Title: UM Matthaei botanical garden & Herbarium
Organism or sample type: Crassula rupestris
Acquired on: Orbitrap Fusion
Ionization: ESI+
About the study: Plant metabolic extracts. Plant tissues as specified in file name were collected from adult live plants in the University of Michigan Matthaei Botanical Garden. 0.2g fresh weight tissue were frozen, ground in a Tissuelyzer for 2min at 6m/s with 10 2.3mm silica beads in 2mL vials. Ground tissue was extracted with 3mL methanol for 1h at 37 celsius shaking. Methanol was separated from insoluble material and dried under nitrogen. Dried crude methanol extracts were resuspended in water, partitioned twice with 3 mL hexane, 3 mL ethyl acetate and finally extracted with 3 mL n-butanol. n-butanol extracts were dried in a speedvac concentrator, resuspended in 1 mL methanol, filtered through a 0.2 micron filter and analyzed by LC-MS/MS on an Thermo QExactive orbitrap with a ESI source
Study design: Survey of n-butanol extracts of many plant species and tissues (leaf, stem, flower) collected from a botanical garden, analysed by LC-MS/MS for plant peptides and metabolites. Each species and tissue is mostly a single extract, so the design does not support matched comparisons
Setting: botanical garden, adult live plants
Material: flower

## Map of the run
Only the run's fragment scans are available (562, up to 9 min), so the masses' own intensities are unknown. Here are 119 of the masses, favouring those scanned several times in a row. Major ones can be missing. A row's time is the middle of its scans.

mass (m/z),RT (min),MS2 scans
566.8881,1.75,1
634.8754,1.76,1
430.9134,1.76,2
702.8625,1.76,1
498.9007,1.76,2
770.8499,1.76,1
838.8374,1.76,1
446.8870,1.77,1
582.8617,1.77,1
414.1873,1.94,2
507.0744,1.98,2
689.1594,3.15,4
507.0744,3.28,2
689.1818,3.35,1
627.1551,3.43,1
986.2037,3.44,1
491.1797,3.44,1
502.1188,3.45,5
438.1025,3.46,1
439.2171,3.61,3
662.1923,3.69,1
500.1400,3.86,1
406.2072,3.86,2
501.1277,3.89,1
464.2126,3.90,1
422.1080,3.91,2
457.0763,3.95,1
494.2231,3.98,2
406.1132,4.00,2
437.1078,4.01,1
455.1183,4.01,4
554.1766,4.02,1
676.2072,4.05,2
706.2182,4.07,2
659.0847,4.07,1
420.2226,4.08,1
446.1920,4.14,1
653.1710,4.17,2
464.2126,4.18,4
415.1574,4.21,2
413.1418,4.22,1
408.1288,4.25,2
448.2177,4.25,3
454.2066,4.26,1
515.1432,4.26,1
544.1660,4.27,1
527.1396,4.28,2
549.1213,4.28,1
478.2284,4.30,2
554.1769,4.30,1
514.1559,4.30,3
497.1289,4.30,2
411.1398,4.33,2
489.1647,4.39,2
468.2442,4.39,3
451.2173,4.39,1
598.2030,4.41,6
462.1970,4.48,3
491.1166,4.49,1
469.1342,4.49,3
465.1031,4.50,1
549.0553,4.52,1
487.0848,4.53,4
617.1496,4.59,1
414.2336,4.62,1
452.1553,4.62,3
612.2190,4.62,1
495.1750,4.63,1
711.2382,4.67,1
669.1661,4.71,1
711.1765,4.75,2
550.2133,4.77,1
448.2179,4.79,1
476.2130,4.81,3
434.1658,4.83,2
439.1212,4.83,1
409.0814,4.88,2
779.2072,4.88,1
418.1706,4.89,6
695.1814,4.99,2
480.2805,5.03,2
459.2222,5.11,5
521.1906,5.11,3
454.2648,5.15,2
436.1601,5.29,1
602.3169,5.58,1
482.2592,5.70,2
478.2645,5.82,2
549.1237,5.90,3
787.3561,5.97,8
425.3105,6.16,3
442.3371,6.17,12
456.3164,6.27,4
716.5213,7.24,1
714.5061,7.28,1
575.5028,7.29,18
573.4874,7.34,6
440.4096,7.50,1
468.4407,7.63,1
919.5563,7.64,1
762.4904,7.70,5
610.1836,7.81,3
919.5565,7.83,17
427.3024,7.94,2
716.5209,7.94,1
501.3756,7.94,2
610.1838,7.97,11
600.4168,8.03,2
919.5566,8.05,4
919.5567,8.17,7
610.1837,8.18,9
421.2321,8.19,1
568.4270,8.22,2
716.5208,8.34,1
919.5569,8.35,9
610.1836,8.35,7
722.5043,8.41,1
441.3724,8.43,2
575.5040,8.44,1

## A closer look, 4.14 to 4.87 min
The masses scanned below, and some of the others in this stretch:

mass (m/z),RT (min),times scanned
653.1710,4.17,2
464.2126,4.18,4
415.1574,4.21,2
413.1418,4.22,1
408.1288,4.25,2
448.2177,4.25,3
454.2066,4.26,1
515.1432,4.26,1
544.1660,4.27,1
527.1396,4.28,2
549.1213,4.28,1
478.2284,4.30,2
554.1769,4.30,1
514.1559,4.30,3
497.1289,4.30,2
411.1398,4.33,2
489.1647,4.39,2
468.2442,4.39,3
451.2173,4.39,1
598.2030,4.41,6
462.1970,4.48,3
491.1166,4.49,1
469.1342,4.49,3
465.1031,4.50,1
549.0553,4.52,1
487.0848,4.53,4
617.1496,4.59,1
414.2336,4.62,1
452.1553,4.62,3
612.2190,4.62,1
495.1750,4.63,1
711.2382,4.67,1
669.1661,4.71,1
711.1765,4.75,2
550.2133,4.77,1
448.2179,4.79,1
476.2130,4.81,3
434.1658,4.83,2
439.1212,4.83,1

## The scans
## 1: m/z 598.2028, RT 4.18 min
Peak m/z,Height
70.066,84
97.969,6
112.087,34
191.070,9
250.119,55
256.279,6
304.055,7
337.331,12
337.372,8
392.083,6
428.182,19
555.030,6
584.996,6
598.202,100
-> Fragments with one fitting formula: 70.066 C4H8N+. Often a marker: 70.066 (proline immonium); isomers are possible.

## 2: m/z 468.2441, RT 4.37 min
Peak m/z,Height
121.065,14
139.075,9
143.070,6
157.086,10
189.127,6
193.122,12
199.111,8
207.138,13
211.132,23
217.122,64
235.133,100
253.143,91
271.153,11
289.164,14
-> Likely formula C20H34O11 ([M+NH4]+, ion C20H38NO11+). (p = 0.97).
Assigned peaks: m/z 289.164 C14H25O6+ (C6H13NO5 lost) | m/z 271.153 C14H23O5+ (C6H15NO6 lost) | m/z 253.143 C14H21O4+ | m/z 235.133 C14H19O3+ | m/z 217.122 C14H17O2+ | m/z 211.132 C12H19O3+ | m/z 207.138 C13H19O2+ | m/z 199.111 C14H15O+ | m/z 193.122 C12H17O2+ | m/z 189.127 C13H17O+ | m/z 157.086 C8H13O3+ | m/z 143.070 C7H11O3+ | m/z 139.075 C8H11O2+ | m/z 121.065 C8H9O+

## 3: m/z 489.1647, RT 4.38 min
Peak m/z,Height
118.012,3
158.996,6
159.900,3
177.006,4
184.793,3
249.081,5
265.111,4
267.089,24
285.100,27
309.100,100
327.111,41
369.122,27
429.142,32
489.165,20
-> Neutral losses: C6H10O5 to 327.111, C6H12O6 to 309.100.

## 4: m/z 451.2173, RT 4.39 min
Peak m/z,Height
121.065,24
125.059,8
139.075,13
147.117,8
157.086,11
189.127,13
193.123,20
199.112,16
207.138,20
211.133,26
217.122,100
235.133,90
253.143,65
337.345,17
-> Elutes with scan 2, and the two masses fit one molecule, C20H34O11, as [M+NH4]+ there and [M+H]+ here. So this ion is probably C20H35O11+.
Assigned peaks: m/z 253.143 C14H21O4+ (C6H14O7 lost) | m/z 235.133 C14H19O3+ | m/z 217.122 C14H17O2+ | m/z 211.133 C12H19O3+ | m/z 207.138 C13H19O2+ | m/z 199.112 C14H15O+ | m/z 193.123 C12H17O2+ | m/z 189.127 C13H17O+ | m/z 157.086 C8H13O3+ | m/z 147.117 C11H15+ | m/z 139.075 C8H11O2+ | m/z 125.059 C7H9O2+ | m/z 121.065 C8H9O+
Chance of each structure for C20H34O11 [M+H]+: CC(CC=CCC(C)C(CC(=O)O)OC1OC(CO)C(O)C(O)C1O)C(O)CC(=O)O, p=0.23 | none of these, p=0.77

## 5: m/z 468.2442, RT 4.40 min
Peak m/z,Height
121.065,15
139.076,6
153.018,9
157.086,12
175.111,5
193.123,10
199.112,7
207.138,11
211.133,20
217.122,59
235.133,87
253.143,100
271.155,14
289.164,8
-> Likely formula C20H34O11 ([M+NH4]+, ion C20H38NO11+). (p = 0.96).
Assigned peaks: m/z 289.164 C14H25O6+ (C6H13NO5 lost) | m/z 271.155 C14H23O5+ (C6H15NO6 lost) | m/z 253.143 C14H21O4+ | m/z 235.133 C14H19O3+ | m/z 217.122 C14H17O2+ | m/z 211.133 C12H19O3+ | m/z 207.138 C13H19O2+ | m/z 199.112 C14H15O+ | m/z 193.123 C12H17O2+ | m/z 175.111 C12H15O+ | m/z 157.086 C8H13O3+ | m/z 153.018 C7H5O4+ | m/z 139.076 C8H11O2+ | m/z 121.065 C8H9O+

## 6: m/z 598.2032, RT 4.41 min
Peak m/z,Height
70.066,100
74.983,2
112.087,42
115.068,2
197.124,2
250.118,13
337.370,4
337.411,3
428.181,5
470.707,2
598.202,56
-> Tentative composition C27H34NO14+. What was isolated is the M+2 isotope of that ion. (p = 0.57)

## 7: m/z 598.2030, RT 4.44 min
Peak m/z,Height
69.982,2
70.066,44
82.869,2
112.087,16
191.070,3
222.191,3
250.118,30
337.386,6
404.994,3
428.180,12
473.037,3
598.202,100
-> Fragments with one fitting formula: 70.066 C4H8N+. Often a marker: 70.066 (proline immonium); isomers are possible. Formula candidates: C29H32N3O11+, score 0.09.

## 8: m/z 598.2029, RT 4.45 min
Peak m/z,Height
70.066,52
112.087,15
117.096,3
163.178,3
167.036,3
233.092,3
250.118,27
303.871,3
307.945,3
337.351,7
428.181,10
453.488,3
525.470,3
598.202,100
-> Fragments with one fitting formula: 70.066 C4H8N+. Often a marker: 70.066 (proline immonium); isomers are possible. Formula candidates: C29H32N3O11+, score 0.11.

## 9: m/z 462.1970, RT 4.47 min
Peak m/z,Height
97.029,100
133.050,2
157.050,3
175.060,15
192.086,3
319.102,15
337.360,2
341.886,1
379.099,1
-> Likely formula C20H28O11 ([M+NH4]+, ion C20H32NO11+). A better scan would help confirm this. (p = 0.93).
Assigned peaks: m/z 319.102 C13H19O9+ (C7H13NO2 lost) | m/z 175.060 C7H11O5+ | m/z 97.029 C5H5O2+
Chance of each structure for C20H28O11 [M+NH4]+: Forsythenside L, C=CCc1ccc(OC2OC(COC3OCC(O)C(O)C3O)C(O)C(O)C2O)c(O)c1, p=0.10 | C=CCc1ccc(O)c(OC2OC(COC3OCC(O)C(O)C3O)C(O)C(O)C2O)c1, p=0.10 | none of these, p=0.80

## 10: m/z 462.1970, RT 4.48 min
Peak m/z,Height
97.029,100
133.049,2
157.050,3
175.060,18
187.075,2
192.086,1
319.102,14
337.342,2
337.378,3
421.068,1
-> Likely formula C20H28O11 ([M+NH4]+, ion C20H32NO11+). A better scan would help confirm this. (p = 0.93).
Assigned peaks: m/z 319.102 C13H19O9+ (C7H13NO2 lost) | m/z 175.060 C7H11O5+ | m/z 97.029 C5H5O2+
Chance of each structure for C20H28O11 [M+NH4]+: Forsythenside L, C=CCc1ccc(OC2OC(COC3OCC(O)C(O)C3O)C(O)C(O)C2O)c(O)c1, p=0.10 | C=CCc1ccc(O)c(OC2OC(COC3OCC(O)C(O)C3O)C(O)C(O)C2O)c1, p=0.10 | none of these, p=0.80

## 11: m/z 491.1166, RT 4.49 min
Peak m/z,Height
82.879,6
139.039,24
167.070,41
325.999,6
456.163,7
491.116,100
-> Tentative composition C23H23O12+. A better scan would help confirm this. (p = 0.76).
Assigned peaks: m/z 491.116 precursor | m/z 167.070 C9H11O3+ | m/z 139.039 C7H7O3+

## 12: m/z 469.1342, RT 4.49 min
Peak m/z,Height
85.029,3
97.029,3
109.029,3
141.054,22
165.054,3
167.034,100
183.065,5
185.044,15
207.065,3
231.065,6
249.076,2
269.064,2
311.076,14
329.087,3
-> Likely formula C21H24O12 ([M+H]+, ion C21H25O12+). (p = 1.00).
Assigned peaks: m/z 311.076 C14H15O8+ (C7H10O4 lost) | m/z 231.065 C13H11O4+ | m/z 185.044 C8H9O5+ | m/z 183.065 C9H11O4+ | m/z 167.034 C8H7O4+ | m/z 141.054 C7H9O3+

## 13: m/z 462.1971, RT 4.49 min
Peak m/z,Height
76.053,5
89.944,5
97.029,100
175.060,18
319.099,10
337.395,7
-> Likely formula C20H28O11 ([M+NH4]+, ion C20H32NO11+). A better scan would help confirm this. (p = 0.92).
Assigned peaks: m/z 175.060 C7H11O5+ | m/z 97.029 C5H5O2+
Chance of each structure for C20H28O11 [M+NH4]+: Forsythenside L, C=CCc1ccc(OC2OC(COC3OCC(O)C(O)C3O)C(O)C(O)C2O)c(O)c1, p=0.10 | C=CCc1ccc(O)c(OC2OC(COC3OCC(O)C(O)C3O)C(O)C(O)C2O)c1, p=0.10 | none of these, p=0.80

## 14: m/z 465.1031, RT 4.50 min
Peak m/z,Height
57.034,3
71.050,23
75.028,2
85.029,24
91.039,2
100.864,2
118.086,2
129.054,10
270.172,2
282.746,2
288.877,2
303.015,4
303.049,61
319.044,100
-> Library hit: Myricitrin; C21H20O12; [M+H]+; c1(O)cc(O)cc2oc(-c3cc(O)c(O)c(O)c3)c(OC3OC(C)C(O)C(O)C3O)c(=O)c12. Isomers are not excluded. (Phenylpropanoids and polyketides / Flavonoids).
Assigned peaks: m/z 319.044 C15H11O8+ (C6H10O4 lost) | m/z 303.049 C15H11O7+ (C6H10O5 lost) | m/z 129.054 C6H9O3+ | m/z 85.029 C4H5O2+ | m/z 71.050 C4H7O+ | m/z 57.034 C3H5O+

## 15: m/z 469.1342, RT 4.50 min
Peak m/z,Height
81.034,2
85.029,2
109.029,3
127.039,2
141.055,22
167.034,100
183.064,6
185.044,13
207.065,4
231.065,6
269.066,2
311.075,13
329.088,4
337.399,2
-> Likely formula C21H24O12 ([M+H]+, ion C21H25O12+). (p = 1.00).
Assigned peaks: m/z 311.075 C14H15O8+ (C7H10O4 lost) | m/z 231.065 C13H11O4+ | m/z 185.044 C8H9O5+ | m/z 183.064 C9H11O4+ | m/z 167.034 C8H7O4+ | m/z 141.055 C7H9O3+

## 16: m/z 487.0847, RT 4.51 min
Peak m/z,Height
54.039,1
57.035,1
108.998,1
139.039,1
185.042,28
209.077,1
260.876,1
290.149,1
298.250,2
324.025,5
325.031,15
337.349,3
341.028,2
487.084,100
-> Appears at about the same time as scan 14, and together they fit one molecule, C21H20O12, as [M+H]+ there and [M+Na]+ here. Without that clue: Tentatively Hyperoside, O=c1c(OC2OC(CO)C(O)C(O)C2O)c(-c2ccc(O)c(O)c2)oc2cc(O)cc(O)c12 or a related isomer (C21H20O12, [M+Na]+). (p = 0.63). Class: Flavonoids.
Assigned peaks: m/z 487.084 precursor | m/z 341.028 C15H10NaO8+ (C6H10O4 lost) | m/z 325.031 C15H10NaO7+ (C6H10O5 lost) | m/z 324.025 C15H9NaO7+• | m/z 185.042 C6H10NaO5+ | m/z 139.039 C7H7O3+

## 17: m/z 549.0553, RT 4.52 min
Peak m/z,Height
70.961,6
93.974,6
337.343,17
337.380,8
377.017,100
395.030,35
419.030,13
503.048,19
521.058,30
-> Neutral losses: CH2O2 to 503.048. Formula candidates: C20H23O14P2+, score 0.18.

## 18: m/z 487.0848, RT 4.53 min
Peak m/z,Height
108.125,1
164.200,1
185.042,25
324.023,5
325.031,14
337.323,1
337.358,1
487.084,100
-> Comes out with scan 14, and the two masses fit one molecule, C21H20O12, as [M+H]+ there and [M+Na]+ here. Going by this scan only: Tentatively Hyperoside, O=c1c(OC2OC(CO)C(O)C(O)C2O)c(-c2ccc(O)c(O)c2)oc2cc(O)cc(O)c12 or a related isomer (C21H20O12, [M+Na]+). (p = 0.65). Class: Flavonoids.
Assigned peaks: m/z 487.084 precursor | m/z 325.031 C15H10NaO7+ (C6H10O5 lost) | m/z 324.023 C15H9NaO7+• | m/z 185.042 C6H10NaO5+

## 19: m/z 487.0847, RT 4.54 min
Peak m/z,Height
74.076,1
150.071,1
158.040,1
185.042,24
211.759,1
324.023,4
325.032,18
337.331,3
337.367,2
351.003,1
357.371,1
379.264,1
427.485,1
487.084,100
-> Elutes with scan 14, and the two masses fit one molecule, C21H20O12, as [M+H]+ there and [M+Na]+ here. Without that clue: Tentatively Isoquercitroside, O=c1c(OC2OC(C(O)CO)C(O)C2O)c(-c2ccc(O)c(O)c2)oc2cc(O)cc(O)c12 or a related isomer (C21H20O12, [M+Na]+). A better scan would help confirm this. (p = 0.57).
Assigned peaks: m/z 487.084 precursor | m/z 325.032 C15H10NaO7+ (C6H10O5 lost) | m/z 324.023 C15H9NaO7+• | m/z 185.042 C6H10NaO5+
Chance of each structure for C21H20O12 [M+Na]+: Isoquercitroside, O=c1c(OC2OC(C(O)CO)C(O)C2O)c(-c2ccc(O)c(O)c2)oc2cc(O)cc(O)c12, p=0.40 | O=c1c(OC2OC(CO)C(O)C(O)C2O)c(-c2ccc(O)c(O)c2)oc2c(O)ccc(O)c12, p=0.04 | O=c1c(OC2OC(O)C(O)C(O)C2CO)c(-c2ccc(O)c(O)c2)oc2cc(O)cc(O)c12, p=0.03 | O=c1c(OC2OC(C(O)CO)C(O)C2O)c(-c2ccc(O)cc2)oc2c(O)c(O)cc(O)c12, p=0.03 | O=c1c(OC2OC(CO)C(O)C(O)C2O)c(-c2ccc(O)c(O)c2)oc2ccc(O)c(O)c12, p=0.03 | none of these, p=0.47

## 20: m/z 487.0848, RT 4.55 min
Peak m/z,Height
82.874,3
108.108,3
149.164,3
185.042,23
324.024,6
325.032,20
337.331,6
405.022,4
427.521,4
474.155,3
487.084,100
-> Comes out with scan 14, and the two masses fit one molecule, C21H20O12, as [M+H]+ there and [M+Na]+ here. Without that clue: Tentatively Hyperoside, O=c1c(OC2OC(CO)C(O)C(O)C2O)c(-c2ccc(O)c(O)c2)oc2cc(O)cc(O)c12 or a related isomer (C21H20O12, [M+Na]+). (p = 0.62). Class: Flavonoids.
Assigned peaks: m/z 487.084 precursor | m/z 325.032 C15H10NaO7+ (C6H10O5 lost) | m/z 324.024 C15H9NaO7+• | m/z 185.042 C6H10NaO5+

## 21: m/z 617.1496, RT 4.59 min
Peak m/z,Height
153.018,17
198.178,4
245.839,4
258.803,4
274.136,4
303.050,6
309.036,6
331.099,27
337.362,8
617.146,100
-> Tentatively kaempferol-3-O-rutinoside, CC1OC(OCC2OC(Oc3c(-c4ccc(O)cc4)oc4cc(O)cc(O)c4c3=O)C(O)C(O)C2O)C(O)C(O)C1O or a related isomer (C27H30O15, [M+Na]+). (p = 0.66).
Assigned peaks: m/z 617.146 precursor | m/z 331.099 C12H20NaO9+ | m/z 309.036 C15H10NaO6+ | m/z 303.050 C15H11O7+ | m/z 274.136 C20H18O+• | m/z 153.018 C7H5O4+
Chance of each structure for C27H30O15 [M+Na]+: kaempferol-3-O-rutinoside, CC1OC(OCC2OC(Oc3c(-c4ccc(O)cc4)oc4cc(O)cc(O)c4c3=O)C(O)C(O)C2O)C(O)C(O)C1O, p=0.49 | none of these, p=0.51

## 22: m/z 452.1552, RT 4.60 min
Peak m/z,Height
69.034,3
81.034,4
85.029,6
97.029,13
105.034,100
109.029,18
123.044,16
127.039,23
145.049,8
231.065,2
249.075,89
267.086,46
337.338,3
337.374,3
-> Tentatively COc1cc(C(=O)O)ccc1OC1OC(COC(=O)c2ccccc2)C(O)C(O)C1O or a related isomer (C21H22O10, [M+NH4]+). (p = 0.52).
Assigned peaks: m/z 267.086 C13H15O6+ (C8H11NO4 lost) | m/z 249.075 C13H13O5+ | m/z 145.049 C6H9O4+ | m/z 127.039 C6H7O3+ | m/z 123.044 C7H7O2+ | m/z 109.029 C6H5O2+ | m/z 105.034 C7H5O+ | m/z 97.029 C5H5O2+ | m/z 85.029 C4H5O2+ | m/z 81.034 C5H5O+
Chance of each structure for C21H22O10 [M+NH4]+: COc1cc(C(=O)O)ccc1OC1OC(COC(=O)c2ccccc2)C(O)C(O)C1O, p=0.28 | COc1ccc(OC2OC(COC(=O)c3ccccc3)C(O)C(O)C2O)c(C(=O)O)c1, p=0.04 | none of these, p=0.68

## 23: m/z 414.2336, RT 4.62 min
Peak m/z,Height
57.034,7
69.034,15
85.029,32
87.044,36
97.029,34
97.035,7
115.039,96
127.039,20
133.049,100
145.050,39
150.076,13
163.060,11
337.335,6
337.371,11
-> Tentatively hexyl 6-O-pentopyranosylhexopyranoside, CCCCCCOC1OC(COC2OCC(O)C(O)C2O)C(O)C(O)C1O or a related isomer (C17H32O10, [M+NH4]+). (p = 0.57). Class: Fatty Acyls.
Assigned peaks: m/z 163.060 C6H11O5+ | m/z 150.076 C5H12NO4+ | m/z 145.050 C6H9O4+ | m/z 133.049 C5H9O4+ | m/z 127.039 C6H7O3+ | m/z 115.039 C5H7O3+ | m/z 97.029 C5H5O2+ | m/z 87.044 C4H7O2+ | m/z 85.029 C4H5O2+ | m/z 69.034 C4H5O+ | m/z 57.034 C3H5O+

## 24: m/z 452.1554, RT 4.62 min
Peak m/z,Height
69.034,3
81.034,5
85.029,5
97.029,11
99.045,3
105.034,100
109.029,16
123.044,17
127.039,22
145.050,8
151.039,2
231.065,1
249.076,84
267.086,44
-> Tentatively COc1cc(C(=O)O)ccc1OC1OC(COC(=O)c2ccccc2)C(O)C(O)C1O or a related isomer (C21H22O10, [M+NH4]+). (p = 0.52).
Assigned peaks: m/z 267.086 C13H15O6+ (C8H11NO4 lost) | m/z 249.076 C13H13O5+ | m/z 145.050 C6H9O4+ | m/z 127.039 C6H7O3+ | m/z 123.044 C7H7O2+ | m/z 109.029 C6H5O2+ | m/z 105.034 C7H5O+ | m/z 97.029 C5H5O2+ | m/z 85.029 C4H5O2+ | m/z 81.034 C5H5O+
Chance of each structure for C21H22O10 [M+NH4]+: COc1cc(C(=O)O)ccc1OC1OC(COC(=O)c2ccccc2)C(O)C(O)C1O, p=0.28 | COc1ccc(OC2OC(COC(=O)c3ccccc3)C(O)C(O)C2O)c(C(=O)O)c1, p=0.04 | none of these, p=0.68

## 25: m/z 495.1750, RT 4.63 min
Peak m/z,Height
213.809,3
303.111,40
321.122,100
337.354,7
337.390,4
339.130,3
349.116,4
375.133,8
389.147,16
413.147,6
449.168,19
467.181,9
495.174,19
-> Neutral losses: CH2O2 to 449.168. Formula candidates: C18H31N4O10S+, score 0.13.

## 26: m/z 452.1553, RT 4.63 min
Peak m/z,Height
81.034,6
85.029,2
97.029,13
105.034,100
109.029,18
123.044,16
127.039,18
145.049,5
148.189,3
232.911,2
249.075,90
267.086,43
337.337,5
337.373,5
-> Tentatively COc1cc(C(=O)O)ccc1OC1OC(COC(=O)c2ccccc2)C(O)C(O)C1O or a related isomer (C21H22O10, [M+NH4]+). (p = 0.52).
Assigned peaks: m/z 267.086 C13H15O6+ (C8H11NO4 lost) | m/z 249.075 C13H13O5+ | m/z 145.049 C6H9O4+ | m/z 127.039 C6H7O3+ | m/z 123.044 C7H7O2+ | m/z 109.029 C6H5O2+ | m/z 105.034 C7H5O+ | m/z 97.029 C5H5O2+ | m/z 81.034 C5H5O+
Chance of each structure for C21H22O10 [M+NH4]+: COc1cc(C(=O)O)ccc1OC1OC(COC(=O)c2ccccc2)C(O)C(O)C1O, p=0.28 | COc1ccc(OC2OC(COC(=O)c3ccccc3)C(O)C(O)C2O)c(C(=O)O)c1, p=0.04 | none of these, p=0.68

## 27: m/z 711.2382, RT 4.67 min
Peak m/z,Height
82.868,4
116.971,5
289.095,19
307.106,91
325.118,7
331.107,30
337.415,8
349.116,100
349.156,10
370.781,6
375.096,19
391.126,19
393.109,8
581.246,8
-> Tentative composition C31H42NaO17+. What was isolated is the M+2 isotope of that ion.

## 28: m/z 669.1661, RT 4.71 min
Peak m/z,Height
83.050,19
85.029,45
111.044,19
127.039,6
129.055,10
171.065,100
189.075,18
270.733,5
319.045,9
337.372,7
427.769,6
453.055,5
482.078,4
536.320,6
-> Likely formula C29H32O18 ([M+H]+, ion C29H33O18+). (p = 0.97). Class: Flavonoids.
Assigned peaks: m/z 319.045 C15H11O8+ | m/z 189.075 C8H13O5+ | m/z 171.065 C8H11O4+ | m/z 129.055 C6H9O3+ | m/z 127.039 C6H7O3+ | m/z 111.044 C6H7O2+ | m/z 85.029 C4H5O2+ | m/z 83.050 C5H7O+
Chance of each structure for C29H32O18 [M+H]+: CC(=O)OC1C(OCC2OC(Oc3c(-c4cc(O)c(O)c(O)c4)oc4cc(O)cc(O)c4c3=O)C(O)C(O)C2O)OC(C)C(O)C1O (in silico), p=0.06 | CC(=O)OC1C(Oc2c(-c3cc(O)c(O)c(O)c3)oc3cc(O)cc(O)c3c2=O)OC(C)C(O)C1OC1OC(CO)C(O)C(O)C1O (in silico), p=0.05 | none of these, p=0.89

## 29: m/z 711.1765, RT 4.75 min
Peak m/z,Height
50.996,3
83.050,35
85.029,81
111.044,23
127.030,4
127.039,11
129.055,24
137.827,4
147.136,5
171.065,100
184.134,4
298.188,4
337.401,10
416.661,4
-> Tentative composition C31H35O19+. (p = 0.65).
Assigned peaks: m/z 171.065 C8H11O4+ | m/z 129.055 C6H9O3+ | m/z 127.039 C6H7O3+ | m/z 111.044 C6H7O2+ | m/z 85.029 C4H5O2+ | m/z 83.050 C5H7O+

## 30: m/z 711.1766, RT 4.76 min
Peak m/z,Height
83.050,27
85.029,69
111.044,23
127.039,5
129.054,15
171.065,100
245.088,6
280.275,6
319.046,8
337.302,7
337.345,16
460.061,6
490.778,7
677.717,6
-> Tentative composition C31H35O19+. (p = 0.65).
Assigned peaks: m/z 319.046 C15H11O8+ | m/z 245.088 C7H17O9+ | m/z 171.065 C8H11O4+ | m/z 129.054 C6H9O3+ | m/z 127.039 C6H7O3+ | m/z 111.044 C6H7O2+ | m/z 85.029 C4H5O2+ | m/z 83.050 C5H7O+

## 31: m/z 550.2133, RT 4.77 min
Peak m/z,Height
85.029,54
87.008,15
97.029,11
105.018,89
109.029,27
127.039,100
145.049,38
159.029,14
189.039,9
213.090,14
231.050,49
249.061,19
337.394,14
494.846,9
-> Likely formula C23H32O14 ([M+NH4]+, ion C23H36NO14+). (p = 0.95). Class: Organooxygen compounds.
Assigned peaks: m/z 249.061 C9H13O8+ | m/z 231.050 C9H11O7+ | m/z 213.090 C14H13O2+ | m/z 189.039 C7H9O6+ | m/z 159.029 C6H7O5+ | m/z 145.049 C6H9O4+ | m/z 127.039 C6H7O3+ | m/z 109.029 C6H5O2+ | m/z 105.018 C3H5O4+ | m/z 97.029 C5H5O2+ | m/z 87.008 C3H3O3+ | m/z 85.029 C4H5O2+

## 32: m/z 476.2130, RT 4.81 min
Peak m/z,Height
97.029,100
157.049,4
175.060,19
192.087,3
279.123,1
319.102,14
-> Likely formula C21H30O11 ([M+NH4]+, ion C21H34NO11+). (p = 0.99). Class: Organooxygen compounds.
Assigned peaks: m/z 319.102 C13H19O9+ (C8H15NO2 lost) | m/z 175.060 C7H11O5+ | m/z 157.049 C7H9O4+ | m/z 97.029 C5H5O2+

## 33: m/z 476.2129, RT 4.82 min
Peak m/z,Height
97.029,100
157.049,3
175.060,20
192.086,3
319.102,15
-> Likely formula C21H30O11 ([M+NH4]+, ion C21H34NO11+). (p = 0.99). Class: Organooxygen compounds.
Assigned peaks: m/z 319.102 C13H19O9+ (C8H15NO2 lost) | m/z 175.060 C7H11O5+ | m/z 97.029 C5H5O2+

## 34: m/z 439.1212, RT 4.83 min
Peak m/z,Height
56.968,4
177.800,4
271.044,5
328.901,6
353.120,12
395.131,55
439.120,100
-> Tentative composition C18H24NaO11+. (p = 0.85).
Assigned peaks: m/z 439.120 precursor | m/z 395.131 C17H24NaO9+ (CO2 lost) | m/z 353.120 C15H22NaO8+ (C3H2O3 lost)

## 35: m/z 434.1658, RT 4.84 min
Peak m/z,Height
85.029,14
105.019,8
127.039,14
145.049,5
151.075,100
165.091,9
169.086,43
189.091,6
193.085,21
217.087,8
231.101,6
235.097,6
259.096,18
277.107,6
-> Likely formula C18H24O11 ([M+NH4]+, ion C18H28NO11+). (p = 0.99).
Assigned peaks: m/z 277.107 C15H17O5+ | m/z 259.096 C15H15O4+ | m/z 235.097 C13H15O4+ (C5H13NO7 lost) | m/z 231.101 C14H15O3+ | m/z 217.087 C13H13O3+ | m/z 193.085 C11H13O3+ | m/z 189.091 C12H13O2+ | m/z 169.086 C9H13O3+ | m/z 165.091 C10H13O2+ | m/z 151.075 C9H11O2+ | m/z 145.049 C6H9O4+ | m/z 127.039 C6H7O3+ | m/z 105.019 C3H5O4+ | m/z 85.029 C4H5O2+

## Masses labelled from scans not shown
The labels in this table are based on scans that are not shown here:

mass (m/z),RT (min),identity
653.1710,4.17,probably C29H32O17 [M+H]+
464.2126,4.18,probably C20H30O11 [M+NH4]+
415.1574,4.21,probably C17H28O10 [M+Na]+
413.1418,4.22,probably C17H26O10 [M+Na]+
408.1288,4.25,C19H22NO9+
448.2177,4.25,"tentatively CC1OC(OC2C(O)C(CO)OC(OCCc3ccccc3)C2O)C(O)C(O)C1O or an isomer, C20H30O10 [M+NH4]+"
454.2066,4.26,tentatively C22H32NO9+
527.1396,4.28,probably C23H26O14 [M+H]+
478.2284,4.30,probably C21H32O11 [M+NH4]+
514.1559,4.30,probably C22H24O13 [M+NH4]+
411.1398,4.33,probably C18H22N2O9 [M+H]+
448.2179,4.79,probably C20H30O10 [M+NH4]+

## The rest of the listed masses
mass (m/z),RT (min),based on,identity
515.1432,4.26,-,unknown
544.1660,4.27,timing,probably [M+NH4]+ of the molecule that gives 527.1396 (C23H26O14)
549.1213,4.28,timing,probably [M+Na]+ of the molecule that gives 527.1396 (C23H26O14)
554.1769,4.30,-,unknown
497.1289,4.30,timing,probably [M+H]+ of the molecule that gives 514.1559 (C22H24O13)
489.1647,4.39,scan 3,unknown
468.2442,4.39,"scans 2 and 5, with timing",probably [M+NH4]+ of the molecule that gives 451.2173 (C20H34O11)
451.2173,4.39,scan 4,probably C20H34O11 [M+H]+
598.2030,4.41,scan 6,perhaps an isotope peak of C27H34NO14+
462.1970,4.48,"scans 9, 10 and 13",probably C20H28O11 [M+NH4]+
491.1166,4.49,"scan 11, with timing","tentatively C23H23O12+, though it may just be [M+Na]+ of the molecule that gives 469.1342 (C21H24O12)"
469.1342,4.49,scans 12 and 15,probably C21H24O12 [M+H]+
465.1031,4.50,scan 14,"putatively Myricitrin or an isomer, C21H20O12 [M+H]+"
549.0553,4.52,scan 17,unknown
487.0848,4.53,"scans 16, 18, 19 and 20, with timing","tentatively Hyperoside or an isomer, C21H20O12 [M+Na]+, though it may just be [M+Na]+ of the molecule that gives 465.1031 (putatively Myricitrin or an isomer)"
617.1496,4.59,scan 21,"tentatively kaempferol-3-O-rutinoside or an isomer, C27H30O15 [M+Na]+"
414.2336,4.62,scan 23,"tentatively hexyl 6-O-pentopyranosylhexopyranoside or an isomer, C17H32O10 [M+NH4]+"
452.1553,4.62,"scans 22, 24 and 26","tentatively COc1cc(C(=O)O)ccc1OC1OC(COC(=O)c2ccccc2)C(O)C(O)C1O or an isomer, C21H22O10 [M+NH4]+"
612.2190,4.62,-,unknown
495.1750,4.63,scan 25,unknown
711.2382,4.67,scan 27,perhaps an isotope peak of C31H42NaO17+
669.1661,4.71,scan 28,probably C29H32O18 [M+H]+
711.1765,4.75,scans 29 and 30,tentatively C31H35O19+
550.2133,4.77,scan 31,probably C23H32O14 [M+NH4]+
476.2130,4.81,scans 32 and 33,probably C21H30O11 [M+NH4]+
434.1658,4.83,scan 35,probably C18H24O11 [M+NH4]+
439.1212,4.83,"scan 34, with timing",probably [M+Na]+ of the molecule that gives 434.1658 (C18H24O11)

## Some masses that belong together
- At 4.28 min, 3 masses probably come from one molecule, C23H26O14: 527.1396 [M+H]+, 549.1213 [M+Na]+ and 544.1660 [M+NH4]+.
- At 4.30 min, 2 masses probably come from one molecule, C22H24O13: 514.1559 [M+NH4]+ and 497.1289 [M+H]+.
- At 4.39 min, 2 masses probably come from one molecule, C20H34O11: 451.2173 [M+H]+ and 468.2442 [M+NH4]+.
- At 4.83 min, 2 masses probably come from one molecule, C18H24O11: 434.1658 [M+NH4]+ and 439.1212 [M+Na]+.